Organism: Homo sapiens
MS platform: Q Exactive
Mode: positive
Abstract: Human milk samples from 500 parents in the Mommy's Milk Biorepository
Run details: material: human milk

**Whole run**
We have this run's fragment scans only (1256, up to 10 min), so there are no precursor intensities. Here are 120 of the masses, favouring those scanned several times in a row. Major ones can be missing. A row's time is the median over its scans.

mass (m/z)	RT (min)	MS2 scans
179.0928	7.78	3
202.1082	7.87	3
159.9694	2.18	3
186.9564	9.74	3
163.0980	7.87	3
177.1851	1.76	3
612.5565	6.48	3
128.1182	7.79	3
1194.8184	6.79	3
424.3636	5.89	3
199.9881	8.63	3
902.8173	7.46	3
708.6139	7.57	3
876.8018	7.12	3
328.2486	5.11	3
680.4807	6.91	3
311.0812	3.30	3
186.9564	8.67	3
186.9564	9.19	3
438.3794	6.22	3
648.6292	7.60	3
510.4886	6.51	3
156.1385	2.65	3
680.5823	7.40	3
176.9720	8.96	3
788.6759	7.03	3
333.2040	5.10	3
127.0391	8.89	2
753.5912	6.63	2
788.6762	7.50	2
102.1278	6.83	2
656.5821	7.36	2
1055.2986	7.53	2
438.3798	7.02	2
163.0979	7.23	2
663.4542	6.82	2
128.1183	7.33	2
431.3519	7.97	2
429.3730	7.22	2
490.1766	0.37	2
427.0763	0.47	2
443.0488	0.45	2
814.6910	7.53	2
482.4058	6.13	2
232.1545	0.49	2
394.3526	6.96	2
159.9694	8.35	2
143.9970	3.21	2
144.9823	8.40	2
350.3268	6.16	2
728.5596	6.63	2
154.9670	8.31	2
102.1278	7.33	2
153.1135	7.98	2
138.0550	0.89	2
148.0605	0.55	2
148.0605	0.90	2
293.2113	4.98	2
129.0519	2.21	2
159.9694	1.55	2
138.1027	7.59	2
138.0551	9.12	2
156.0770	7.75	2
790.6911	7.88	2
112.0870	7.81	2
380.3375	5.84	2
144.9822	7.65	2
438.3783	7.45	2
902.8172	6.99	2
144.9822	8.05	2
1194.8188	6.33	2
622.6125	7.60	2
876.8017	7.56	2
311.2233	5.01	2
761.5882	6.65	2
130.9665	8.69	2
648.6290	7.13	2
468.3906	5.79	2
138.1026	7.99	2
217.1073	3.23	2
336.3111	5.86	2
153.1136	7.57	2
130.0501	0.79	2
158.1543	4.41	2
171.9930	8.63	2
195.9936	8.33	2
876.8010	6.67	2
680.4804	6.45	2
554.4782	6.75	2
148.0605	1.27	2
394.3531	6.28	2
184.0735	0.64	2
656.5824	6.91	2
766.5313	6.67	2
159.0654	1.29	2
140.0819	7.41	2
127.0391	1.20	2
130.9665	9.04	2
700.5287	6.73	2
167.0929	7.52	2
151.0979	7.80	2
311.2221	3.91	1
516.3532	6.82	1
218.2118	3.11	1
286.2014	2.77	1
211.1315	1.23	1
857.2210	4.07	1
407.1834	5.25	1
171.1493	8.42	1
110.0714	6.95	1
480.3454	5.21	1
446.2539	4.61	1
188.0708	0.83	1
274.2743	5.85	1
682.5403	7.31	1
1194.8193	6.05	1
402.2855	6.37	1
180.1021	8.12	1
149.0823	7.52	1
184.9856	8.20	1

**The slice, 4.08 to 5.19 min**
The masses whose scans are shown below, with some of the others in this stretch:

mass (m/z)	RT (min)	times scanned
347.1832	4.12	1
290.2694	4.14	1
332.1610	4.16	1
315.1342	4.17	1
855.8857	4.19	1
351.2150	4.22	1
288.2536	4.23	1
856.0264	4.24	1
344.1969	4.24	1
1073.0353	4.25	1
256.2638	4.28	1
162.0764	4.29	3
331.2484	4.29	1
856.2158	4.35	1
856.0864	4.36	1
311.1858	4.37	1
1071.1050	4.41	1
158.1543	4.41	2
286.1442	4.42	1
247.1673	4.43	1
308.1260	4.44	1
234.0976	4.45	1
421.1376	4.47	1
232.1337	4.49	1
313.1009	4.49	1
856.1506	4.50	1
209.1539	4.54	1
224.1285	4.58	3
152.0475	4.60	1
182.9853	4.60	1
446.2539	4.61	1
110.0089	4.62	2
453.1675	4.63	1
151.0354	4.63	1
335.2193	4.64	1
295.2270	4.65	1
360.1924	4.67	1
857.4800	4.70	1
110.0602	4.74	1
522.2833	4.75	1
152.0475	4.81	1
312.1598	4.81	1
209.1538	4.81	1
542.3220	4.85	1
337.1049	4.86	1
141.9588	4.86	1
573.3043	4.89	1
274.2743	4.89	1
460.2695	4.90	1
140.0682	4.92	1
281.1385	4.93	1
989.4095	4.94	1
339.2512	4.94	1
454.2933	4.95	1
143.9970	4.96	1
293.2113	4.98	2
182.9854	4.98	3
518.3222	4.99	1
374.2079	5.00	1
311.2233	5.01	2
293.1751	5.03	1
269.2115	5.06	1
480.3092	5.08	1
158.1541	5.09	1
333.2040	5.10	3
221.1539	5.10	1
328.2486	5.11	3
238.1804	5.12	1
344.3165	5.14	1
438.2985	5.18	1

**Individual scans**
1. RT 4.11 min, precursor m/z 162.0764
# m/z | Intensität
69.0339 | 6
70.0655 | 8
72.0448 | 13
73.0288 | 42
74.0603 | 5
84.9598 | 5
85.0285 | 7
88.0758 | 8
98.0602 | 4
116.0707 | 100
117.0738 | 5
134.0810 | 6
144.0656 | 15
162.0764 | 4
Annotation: Fragment formulas: 144.0656 C6H10NO3+, 116.0707 C5H10NO2+, 73.0288 C3H5O2+, 72.0448 C3H6NO+. Composition C6H12NO4+; not identified further.

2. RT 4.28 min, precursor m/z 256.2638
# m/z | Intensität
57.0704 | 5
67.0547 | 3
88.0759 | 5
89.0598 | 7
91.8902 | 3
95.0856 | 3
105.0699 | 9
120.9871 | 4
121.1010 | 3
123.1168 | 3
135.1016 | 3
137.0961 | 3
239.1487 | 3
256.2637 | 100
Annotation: Assigned product ions: 95.0856 C7H11+, 88.0759 C4H10NO+, 67.0547 C5H7+, 57.0704 C4H9+. Best ion formula, uncertain: C16H34NO+.

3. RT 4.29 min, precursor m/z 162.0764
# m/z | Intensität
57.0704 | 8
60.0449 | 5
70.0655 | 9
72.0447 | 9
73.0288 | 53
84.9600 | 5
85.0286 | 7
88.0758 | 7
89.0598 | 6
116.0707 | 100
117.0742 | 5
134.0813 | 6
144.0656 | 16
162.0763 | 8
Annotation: Peaks explained: 116.0707 C5H10NO2+, 73.0288 C3H5O2+. Composition C6H12NO4+; not identified further.

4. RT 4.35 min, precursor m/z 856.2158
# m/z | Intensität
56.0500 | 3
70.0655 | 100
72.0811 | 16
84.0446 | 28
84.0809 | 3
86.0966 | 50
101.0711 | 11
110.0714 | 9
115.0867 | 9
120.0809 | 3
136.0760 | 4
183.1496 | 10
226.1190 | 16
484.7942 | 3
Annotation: Small ions: 101.0711 C4H9N2O+, 86.0966 C5H12N+, 84.0446 C4H6NO+, 72.0811 C4H10N+, 70.0655 C4H8N+. Possible markers: 86.0966 (leucine or isoleucine immonium), 84.0446 (glutamate or glutamine fragment), 70.0655 (proline immonium).

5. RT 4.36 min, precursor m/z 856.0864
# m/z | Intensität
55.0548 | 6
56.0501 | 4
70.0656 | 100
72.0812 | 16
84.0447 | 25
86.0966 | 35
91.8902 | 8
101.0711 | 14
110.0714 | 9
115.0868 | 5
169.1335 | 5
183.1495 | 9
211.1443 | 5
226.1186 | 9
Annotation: Small ions: 101.0711 C4H9N2O+, 86.0966 C5H12N+, 84.0447 C4H6NO+, 72.0812 C4H10N+, 70.0656 C4H8N+. Possible markers: 86.0966 (leucine or isoleucine immonium), 84.0447 (glutamate or glutamine fragment), 70.0656 (proline immonium).

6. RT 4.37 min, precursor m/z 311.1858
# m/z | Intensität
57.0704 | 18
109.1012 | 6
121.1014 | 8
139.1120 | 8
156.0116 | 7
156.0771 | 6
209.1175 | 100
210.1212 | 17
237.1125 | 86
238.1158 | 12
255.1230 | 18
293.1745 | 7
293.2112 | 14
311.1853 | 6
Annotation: Likely formula C17H26O5 ([M+H]+, ion C17H27O5+). This scan alone may not settle the call.

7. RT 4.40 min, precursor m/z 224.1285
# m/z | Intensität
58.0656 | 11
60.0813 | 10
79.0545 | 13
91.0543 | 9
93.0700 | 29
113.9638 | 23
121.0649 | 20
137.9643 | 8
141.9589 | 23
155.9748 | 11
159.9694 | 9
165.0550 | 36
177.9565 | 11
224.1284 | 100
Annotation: Assigned ions: 165.0550 C9H9O3+, 121.0649 C8H9O+, 93.0700 C7H9+, 79.0545 C6H7+. Composition C12H18NO3+; not identified further.

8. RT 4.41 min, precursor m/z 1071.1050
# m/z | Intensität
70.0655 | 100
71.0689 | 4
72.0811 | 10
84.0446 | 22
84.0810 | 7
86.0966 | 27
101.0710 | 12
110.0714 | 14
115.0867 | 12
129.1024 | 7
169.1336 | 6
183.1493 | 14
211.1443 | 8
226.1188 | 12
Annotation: Small ions: 115.0867 C5H11N2O+, 110.0714 C5H8N3+, 86.0966 C5H12N+, 84.0446 C4H6NO+, 70.0655 C4H8N+. Possible markers: 86.0966 (leucine or isoleucine immonium), 84.0446 (glutamate or glutamine fragment), 70.0655 (proline immonium).

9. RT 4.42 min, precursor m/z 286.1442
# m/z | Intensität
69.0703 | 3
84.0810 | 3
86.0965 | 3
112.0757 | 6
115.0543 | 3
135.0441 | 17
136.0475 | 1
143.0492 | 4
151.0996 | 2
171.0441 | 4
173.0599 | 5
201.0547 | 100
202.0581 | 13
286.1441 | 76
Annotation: Neutral losses: C5H11N (piperidine) to 201.0547. [M+H]+ of Piperine (C17H19NO3); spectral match. O=C(C=CC=Cc1ccc2c(c1)OCO2)N1CCCCC1 Isomers are not excluded.

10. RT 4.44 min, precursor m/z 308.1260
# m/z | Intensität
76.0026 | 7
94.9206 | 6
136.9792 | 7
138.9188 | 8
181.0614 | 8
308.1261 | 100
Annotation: Elutes with scan 9, and together they fit one molecule, C17H19NO3, as [M+H]+ there and [M+Na]+ here. That would make the ion C17H19NNaO3+.

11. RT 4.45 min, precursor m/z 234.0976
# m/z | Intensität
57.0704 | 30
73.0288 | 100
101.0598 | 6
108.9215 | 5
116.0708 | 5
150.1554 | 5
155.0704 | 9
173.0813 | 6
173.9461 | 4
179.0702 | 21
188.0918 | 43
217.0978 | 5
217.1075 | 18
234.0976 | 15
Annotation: Composition C9H16NO6+; not identified further.

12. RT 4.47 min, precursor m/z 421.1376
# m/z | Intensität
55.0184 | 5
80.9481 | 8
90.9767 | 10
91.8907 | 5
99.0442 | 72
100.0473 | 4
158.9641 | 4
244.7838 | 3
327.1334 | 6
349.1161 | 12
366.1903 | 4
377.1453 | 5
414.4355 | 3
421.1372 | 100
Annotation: Small ions: 99.0442 C5H7O2+, 55.0184 C3H3O+.

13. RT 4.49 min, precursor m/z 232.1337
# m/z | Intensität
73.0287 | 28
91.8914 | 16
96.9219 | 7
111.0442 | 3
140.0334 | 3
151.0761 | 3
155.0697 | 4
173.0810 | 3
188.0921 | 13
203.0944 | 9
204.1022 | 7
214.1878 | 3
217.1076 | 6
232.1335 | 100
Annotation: Peaks explained: 204.1022 C12H14NO2+, 151.0761 C9H11O2+, 111.0442 C6H7O2+, 73.0287 C3H5O2+. [M+H]+ of C14H17NO2: 7-Diethylamino-4-methylcoumarin, CCN(CC)c1ccc2c(C)cc(=O)oc2c1.

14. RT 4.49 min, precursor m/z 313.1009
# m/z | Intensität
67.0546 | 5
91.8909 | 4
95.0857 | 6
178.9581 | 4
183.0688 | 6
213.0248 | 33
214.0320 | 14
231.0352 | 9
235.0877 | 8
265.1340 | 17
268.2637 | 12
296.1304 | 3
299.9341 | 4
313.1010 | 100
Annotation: Candidate ion formulas, none certain: C17H17N2O2S+ 0.94. The first would be C17H16N2O2S as [M+H]+. Under C17H17N2O2S+: assigned product ions: 265.1340 C17H17N2O+, 235.0877 C15H11N2O+, 214.0320 C12H8NOS+, 95.0857 C7H11+, 67.0546 C5H7+.

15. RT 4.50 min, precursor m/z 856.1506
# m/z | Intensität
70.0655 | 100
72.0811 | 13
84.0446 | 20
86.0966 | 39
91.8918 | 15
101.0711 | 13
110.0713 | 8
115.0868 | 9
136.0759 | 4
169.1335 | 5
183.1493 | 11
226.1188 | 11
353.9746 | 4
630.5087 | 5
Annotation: Small ions: 101.0711 C4H9N2O+, 86.0966 C5H12N+, 84.0446 C4H6NO+, 72.0811 C4H10N+, 70.0655 C4H8N+. Possible markers: 86.0966 (leucine or isoleucine immonium), 84.0446 (glutamate or glutamine fragment), 70.0655 (proline immonium).

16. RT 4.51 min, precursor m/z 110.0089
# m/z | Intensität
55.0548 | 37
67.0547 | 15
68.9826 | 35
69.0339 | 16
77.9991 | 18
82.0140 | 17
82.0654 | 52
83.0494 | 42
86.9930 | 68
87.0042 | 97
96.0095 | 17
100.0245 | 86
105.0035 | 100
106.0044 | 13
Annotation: Likely magnesium adduct ion: MgC3H4NO2+.

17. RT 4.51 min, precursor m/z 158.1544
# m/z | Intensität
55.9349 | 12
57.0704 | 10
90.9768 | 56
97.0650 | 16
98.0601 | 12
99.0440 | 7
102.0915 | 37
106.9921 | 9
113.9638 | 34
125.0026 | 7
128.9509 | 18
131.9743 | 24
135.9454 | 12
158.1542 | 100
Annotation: Composition C9H20NO+; not identified further. This scan alone may not settle the call. Much of the strong signal is not assigned to this ion.

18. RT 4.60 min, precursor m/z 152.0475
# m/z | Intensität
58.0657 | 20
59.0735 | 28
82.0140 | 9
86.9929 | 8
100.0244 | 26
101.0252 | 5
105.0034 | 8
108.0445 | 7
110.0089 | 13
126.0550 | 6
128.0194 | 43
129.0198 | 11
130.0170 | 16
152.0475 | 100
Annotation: Best ion formula, uncertain: C6H11KNO+. Another ion of the same compound would help confirm this.

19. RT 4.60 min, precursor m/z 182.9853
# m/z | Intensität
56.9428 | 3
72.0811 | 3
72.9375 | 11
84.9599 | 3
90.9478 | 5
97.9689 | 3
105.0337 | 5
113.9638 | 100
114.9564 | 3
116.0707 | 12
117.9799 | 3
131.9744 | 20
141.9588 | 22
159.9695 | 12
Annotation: Likely inorganic or metal-containing ion.

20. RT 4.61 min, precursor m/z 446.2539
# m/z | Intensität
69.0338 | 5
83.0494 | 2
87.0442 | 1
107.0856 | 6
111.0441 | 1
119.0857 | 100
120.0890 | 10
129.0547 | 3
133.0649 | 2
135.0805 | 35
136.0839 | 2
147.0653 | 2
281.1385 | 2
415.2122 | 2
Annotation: Assigned product ions: 135.0805 C9H11O+, 119.0857 C9H11+, 107.0856 C8H11+. Likely formula C25H32O6 ([M+NH4]+, ion C25H36NO6+).
Candidates for C25H32O6 [M+NH4]+, with the chance of each: Cc1ccc(C2OC(C(O)CO)C3OC(c4ccc(C)c(C)c4)OC(C)C3O2)cc1C, p=13% | Cc1ccc(C2OC3COC(c4ccc(C(C)C)cc4)OC3C(C(O)CO)O2)cc1C, p=9% | Cc1ccc(C2OCC3OC(c4ccc(C(C)C)cc4)OC(C(O)CO)C3O2)cc1C, p=5% | other, p=73%

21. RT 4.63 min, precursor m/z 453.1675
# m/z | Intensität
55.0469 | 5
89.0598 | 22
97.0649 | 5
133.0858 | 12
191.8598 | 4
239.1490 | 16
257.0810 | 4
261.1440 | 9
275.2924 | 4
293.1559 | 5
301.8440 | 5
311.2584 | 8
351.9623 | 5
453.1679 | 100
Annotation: Candidate ion formulas, none certain: C19H30N2NaO7S+ 0.14. Small ions: 133.0858 C6H13O3+, 97.0649 C6H9O+, 89.0598 C4H9O2+. Possible markers: 133.0858 (polyethylene glycol unit), 89.0598 (polyethylene glycol unit).

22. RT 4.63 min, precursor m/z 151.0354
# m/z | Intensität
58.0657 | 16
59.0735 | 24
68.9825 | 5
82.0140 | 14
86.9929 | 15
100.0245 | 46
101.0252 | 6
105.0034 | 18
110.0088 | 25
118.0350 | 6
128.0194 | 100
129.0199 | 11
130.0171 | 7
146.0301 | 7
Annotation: Likely magnesium adduct ion: MgC5H7N2O2+. This scan alone may not settle the call.

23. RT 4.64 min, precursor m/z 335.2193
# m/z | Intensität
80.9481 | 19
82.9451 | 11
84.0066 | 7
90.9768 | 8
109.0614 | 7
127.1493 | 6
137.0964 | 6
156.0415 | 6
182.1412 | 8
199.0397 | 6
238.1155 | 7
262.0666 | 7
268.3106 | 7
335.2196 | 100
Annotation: Best ion formula, uncertain: C18H32NaO4+. Another ion of the same compound would help confirm this.

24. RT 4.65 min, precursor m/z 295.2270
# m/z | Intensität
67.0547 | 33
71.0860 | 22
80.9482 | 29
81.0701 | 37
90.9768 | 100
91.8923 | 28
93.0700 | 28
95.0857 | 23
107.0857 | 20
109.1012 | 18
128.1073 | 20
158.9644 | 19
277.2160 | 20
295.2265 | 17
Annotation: Fragments: 95.0857 C7H11+, 93.0700 C7H9+, 81.0701 C6H9+, 67.0547 C5H7+. Composition C18H31O3+; not identified further.

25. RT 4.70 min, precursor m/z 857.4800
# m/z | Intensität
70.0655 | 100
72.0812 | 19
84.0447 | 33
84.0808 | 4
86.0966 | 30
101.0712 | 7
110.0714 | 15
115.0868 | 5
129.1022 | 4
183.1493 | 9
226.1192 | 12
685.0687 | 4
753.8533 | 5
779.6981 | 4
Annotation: Small ions: 110.0714 C5H8N3+, 86.0966 C5H12N+, 84.0447 C4H6NO+, 72.0812 C4H10N+, 70.0655 C4H8N+. Possible markers: 86.0966 (leucine or isoleucine immonium), 84.0447 (glutamate or glutamine fragment), 70.0655 (proline immonium).

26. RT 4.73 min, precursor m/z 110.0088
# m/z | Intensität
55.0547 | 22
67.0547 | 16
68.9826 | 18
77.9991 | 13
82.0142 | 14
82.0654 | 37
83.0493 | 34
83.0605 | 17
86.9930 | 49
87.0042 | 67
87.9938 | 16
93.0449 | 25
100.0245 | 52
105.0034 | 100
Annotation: Likely magnesium adduct ion: MgC3H4NO2+.

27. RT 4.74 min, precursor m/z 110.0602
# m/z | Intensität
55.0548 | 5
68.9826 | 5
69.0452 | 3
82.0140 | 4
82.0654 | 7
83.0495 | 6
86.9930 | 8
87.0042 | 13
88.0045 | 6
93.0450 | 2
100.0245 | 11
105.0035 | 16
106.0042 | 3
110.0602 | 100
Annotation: Best ion formula, uncertain: C6H8NO+. This scan alone may not settle the call.

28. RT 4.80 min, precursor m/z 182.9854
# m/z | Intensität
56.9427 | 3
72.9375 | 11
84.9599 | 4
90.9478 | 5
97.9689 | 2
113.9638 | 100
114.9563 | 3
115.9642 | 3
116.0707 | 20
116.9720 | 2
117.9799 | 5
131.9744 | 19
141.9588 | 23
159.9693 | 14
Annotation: Likely inorganic or metal-containing ion.

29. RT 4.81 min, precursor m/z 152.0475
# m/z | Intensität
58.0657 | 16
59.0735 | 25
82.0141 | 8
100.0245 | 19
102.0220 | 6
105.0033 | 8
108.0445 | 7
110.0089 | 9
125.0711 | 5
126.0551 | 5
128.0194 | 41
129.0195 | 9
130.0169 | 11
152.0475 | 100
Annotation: Best ion formula, uncertain: C6H11KNO+. Another ion of the same compound would help confirm this.

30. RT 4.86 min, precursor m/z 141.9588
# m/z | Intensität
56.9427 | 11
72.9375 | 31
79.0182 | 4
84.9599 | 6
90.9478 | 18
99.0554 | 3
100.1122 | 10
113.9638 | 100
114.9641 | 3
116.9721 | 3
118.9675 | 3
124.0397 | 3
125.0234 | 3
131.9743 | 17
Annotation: Likely inorganic or metal-containing ion.

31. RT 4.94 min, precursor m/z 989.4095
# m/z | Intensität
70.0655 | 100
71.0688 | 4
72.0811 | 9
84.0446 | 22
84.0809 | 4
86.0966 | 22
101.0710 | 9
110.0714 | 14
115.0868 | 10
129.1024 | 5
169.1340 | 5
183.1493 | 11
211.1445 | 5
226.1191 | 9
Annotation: Small ions: 115.0868 C5H11N2O+, 110.0714 C5H8N3+, 86.0966 C5H12N+, 84.0446 C4H6NO+, 70.0655 C4H8N+. Possible markers: 86.0966 (leucine or isoleucine immonium), 84.0446 (glutamate or glutamine fragment), 70.0655 (proline immonium).

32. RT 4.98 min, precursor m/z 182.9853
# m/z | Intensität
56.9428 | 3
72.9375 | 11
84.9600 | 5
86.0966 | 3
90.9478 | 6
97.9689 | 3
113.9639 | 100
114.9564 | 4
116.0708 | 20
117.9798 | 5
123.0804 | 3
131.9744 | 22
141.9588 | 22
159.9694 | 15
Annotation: Likely inorganic or metal-containing ion.

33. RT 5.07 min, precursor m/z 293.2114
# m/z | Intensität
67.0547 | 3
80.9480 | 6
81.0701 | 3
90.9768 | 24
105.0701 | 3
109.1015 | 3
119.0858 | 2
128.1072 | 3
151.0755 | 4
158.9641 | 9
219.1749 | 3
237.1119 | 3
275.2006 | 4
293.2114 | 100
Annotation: Fragment formulas: 275.2006 C18H27O2+, 151.0755 C9H11O2+, 81.0701 C6H9+. Best ion formula, uncertain: C18H29O3+.

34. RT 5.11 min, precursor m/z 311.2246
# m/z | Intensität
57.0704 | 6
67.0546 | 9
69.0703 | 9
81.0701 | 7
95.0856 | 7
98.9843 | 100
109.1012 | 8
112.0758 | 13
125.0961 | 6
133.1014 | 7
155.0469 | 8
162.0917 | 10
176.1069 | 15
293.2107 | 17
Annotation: Small ions: 133.1014 C10H13+, 109.1012 C8H13+, 81.0701 C6H9+, 69.0703 C5H9+, 67.0546 C5H7+.

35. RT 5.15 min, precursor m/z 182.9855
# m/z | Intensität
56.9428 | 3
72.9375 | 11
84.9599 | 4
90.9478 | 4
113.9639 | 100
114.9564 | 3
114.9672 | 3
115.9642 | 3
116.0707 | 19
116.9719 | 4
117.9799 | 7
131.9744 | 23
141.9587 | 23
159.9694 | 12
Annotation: Likely inorganic or metal-containing ion.

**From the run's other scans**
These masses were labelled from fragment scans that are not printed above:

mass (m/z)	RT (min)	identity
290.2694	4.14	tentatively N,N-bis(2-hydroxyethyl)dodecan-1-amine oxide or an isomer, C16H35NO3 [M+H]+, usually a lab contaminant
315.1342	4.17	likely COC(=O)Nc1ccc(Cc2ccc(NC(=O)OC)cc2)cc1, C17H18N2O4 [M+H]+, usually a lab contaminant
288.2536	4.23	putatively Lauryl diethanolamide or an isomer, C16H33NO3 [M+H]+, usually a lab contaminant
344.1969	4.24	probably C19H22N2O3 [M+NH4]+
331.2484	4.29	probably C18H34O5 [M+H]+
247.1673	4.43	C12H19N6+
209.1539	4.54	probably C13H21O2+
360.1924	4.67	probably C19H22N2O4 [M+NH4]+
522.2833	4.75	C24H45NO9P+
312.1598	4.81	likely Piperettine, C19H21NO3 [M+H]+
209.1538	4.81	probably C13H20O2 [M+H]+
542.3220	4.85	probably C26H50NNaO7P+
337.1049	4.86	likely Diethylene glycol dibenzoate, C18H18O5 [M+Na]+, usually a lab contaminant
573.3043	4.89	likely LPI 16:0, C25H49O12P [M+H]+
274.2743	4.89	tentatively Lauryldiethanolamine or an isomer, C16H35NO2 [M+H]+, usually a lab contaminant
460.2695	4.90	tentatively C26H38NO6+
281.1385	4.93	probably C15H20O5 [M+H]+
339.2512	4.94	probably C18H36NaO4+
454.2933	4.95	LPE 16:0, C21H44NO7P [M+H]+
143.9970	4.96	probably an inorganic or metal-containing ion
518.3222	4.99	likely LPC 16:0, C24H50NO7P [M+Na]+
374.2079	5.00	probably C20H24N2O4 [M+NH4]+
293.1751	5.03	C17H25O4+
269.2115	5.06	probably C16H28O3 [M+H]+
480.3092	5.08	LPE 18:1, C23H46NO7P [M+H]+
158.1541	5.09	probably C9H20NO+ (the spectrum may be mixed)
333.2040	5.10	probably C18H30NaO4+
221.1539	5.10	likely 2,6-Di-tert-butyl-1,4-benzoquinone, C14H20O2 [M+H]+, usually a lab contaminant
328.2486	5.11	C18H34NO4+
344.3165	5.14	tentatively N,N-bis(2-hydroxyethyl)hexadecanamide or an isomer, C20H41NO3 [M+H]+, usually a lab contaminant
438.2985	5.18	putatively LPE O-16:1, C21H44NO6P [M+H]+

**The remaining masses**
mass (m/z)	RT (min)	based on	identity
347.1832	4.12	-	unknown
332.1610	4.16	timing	probably [M+NH4]+ of the molecule that gives 315.1342 (likely COC(=O)Nc1ccc(Cc2ccc(NC(=O)OC)cc2)cc1), usually a lab contaminant
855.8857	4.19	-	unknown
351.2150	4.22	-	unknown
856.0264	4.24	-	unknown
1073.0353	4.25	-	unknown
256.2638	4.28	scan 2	tentatively C16H34NO+
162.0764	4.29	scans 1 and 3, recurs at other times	C6H12NO4+ (perhaps background, or a peak's tail)
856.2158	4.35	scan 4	unknown
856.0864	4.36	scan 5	unknown
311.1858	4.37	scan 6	probably C17H26O5 [M+H]+
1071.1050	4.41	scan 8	unknown
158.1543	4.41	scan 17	probably C9H20NO+ (the spectrum may be mixed)
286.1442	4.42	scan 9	putatively Piperine, C17H19NO3 [M+H]+
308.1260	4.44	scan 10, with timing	probably [M+Na]+ of the molecule that gives 286.1442 (putatively Piperine)
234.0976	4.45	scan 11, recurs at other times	C9H16NO6+ (perhaps background, or a peak's tail)
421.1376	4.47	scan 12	unknown
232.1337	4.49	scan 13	likely 7-Diethylamino-4-methylcoumarin, C14H17NO2 [M+H]+, usually a lab contaminant
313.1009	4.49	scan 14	unknown
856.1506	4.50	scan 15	unknown
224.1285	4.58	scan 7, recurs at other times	C12H18NO3+ (perhaps background, or a peak's tail)
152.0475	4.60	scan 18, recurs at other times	tentatively C6H11KNO+ (perhaps background, or a peak's tail)
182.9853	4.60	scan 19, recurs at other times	probably an inorganic or metal-containing ion (perhaps background, or a peak's tail)
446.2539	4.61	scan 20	probably C25H32O6 [M+NH4]+
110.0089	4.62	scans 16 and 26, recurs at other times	probably a magnesium adduct ion (perhaps background, or a peak's tail)
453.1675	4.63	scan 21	unknown
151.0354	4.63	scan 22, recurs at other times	probably a magnesium adduct ion (perhaps background, or a peak's tail)
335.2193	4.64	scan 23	tentatively C18H32NaO4+
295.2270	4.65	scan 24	C18H31O3+
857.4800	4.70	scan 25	unknown
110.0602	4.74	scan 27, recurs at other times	tentatively C6H8NO+ (perhaps background, or a peak's tail)
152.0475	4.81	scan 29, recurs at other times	tentatively C6H11KNO+ (perhaps background, or a peak's tail)
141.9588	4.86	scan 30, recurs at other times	probably an inorganic or metal-containing ion (perhaps background, or a peak's tail)
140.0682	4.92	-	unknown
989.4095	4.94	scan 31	unknown
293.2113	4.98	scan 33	tentatively C18H29O3+
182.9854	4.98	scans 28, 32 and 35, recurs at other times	probably an inorganic or metal-containing ion (perhaps background, or a peak's tail)
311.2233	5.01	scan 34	unknown
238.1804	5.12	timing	probably [M+NH4]+ of the molecule that gives 221.1539 (likely 2,6-Di-tert-butyl-1,4-benzoquinone), usually a lab contaminant

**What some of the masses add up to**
- At 4.17 min, 2 masses probably come from one molecule, likely COC(=O)Nc1ccc(Cc2ccc(NC(=O)OC)cc2)cc1 (C17H18N2O4), usually a lab contaminant: 315.1342 [M+H]+ and 332.1610 [M+NH4]+.
- At 4.42 min, 2 masses probably come from one molecule, putatively Piperine (C17H19NO3): 286.1442 [M+H]+ and 308.1260 [M+Na]+.
- At 5.10 min, 2 masses probably come from one molecule, likely 2,6-Di-tert-butyl-1,4-benzoquinone (C14H20O2), usually a lab contaminant: 221.1539 [M+H]+ and 238.1804 [M+NH4]+.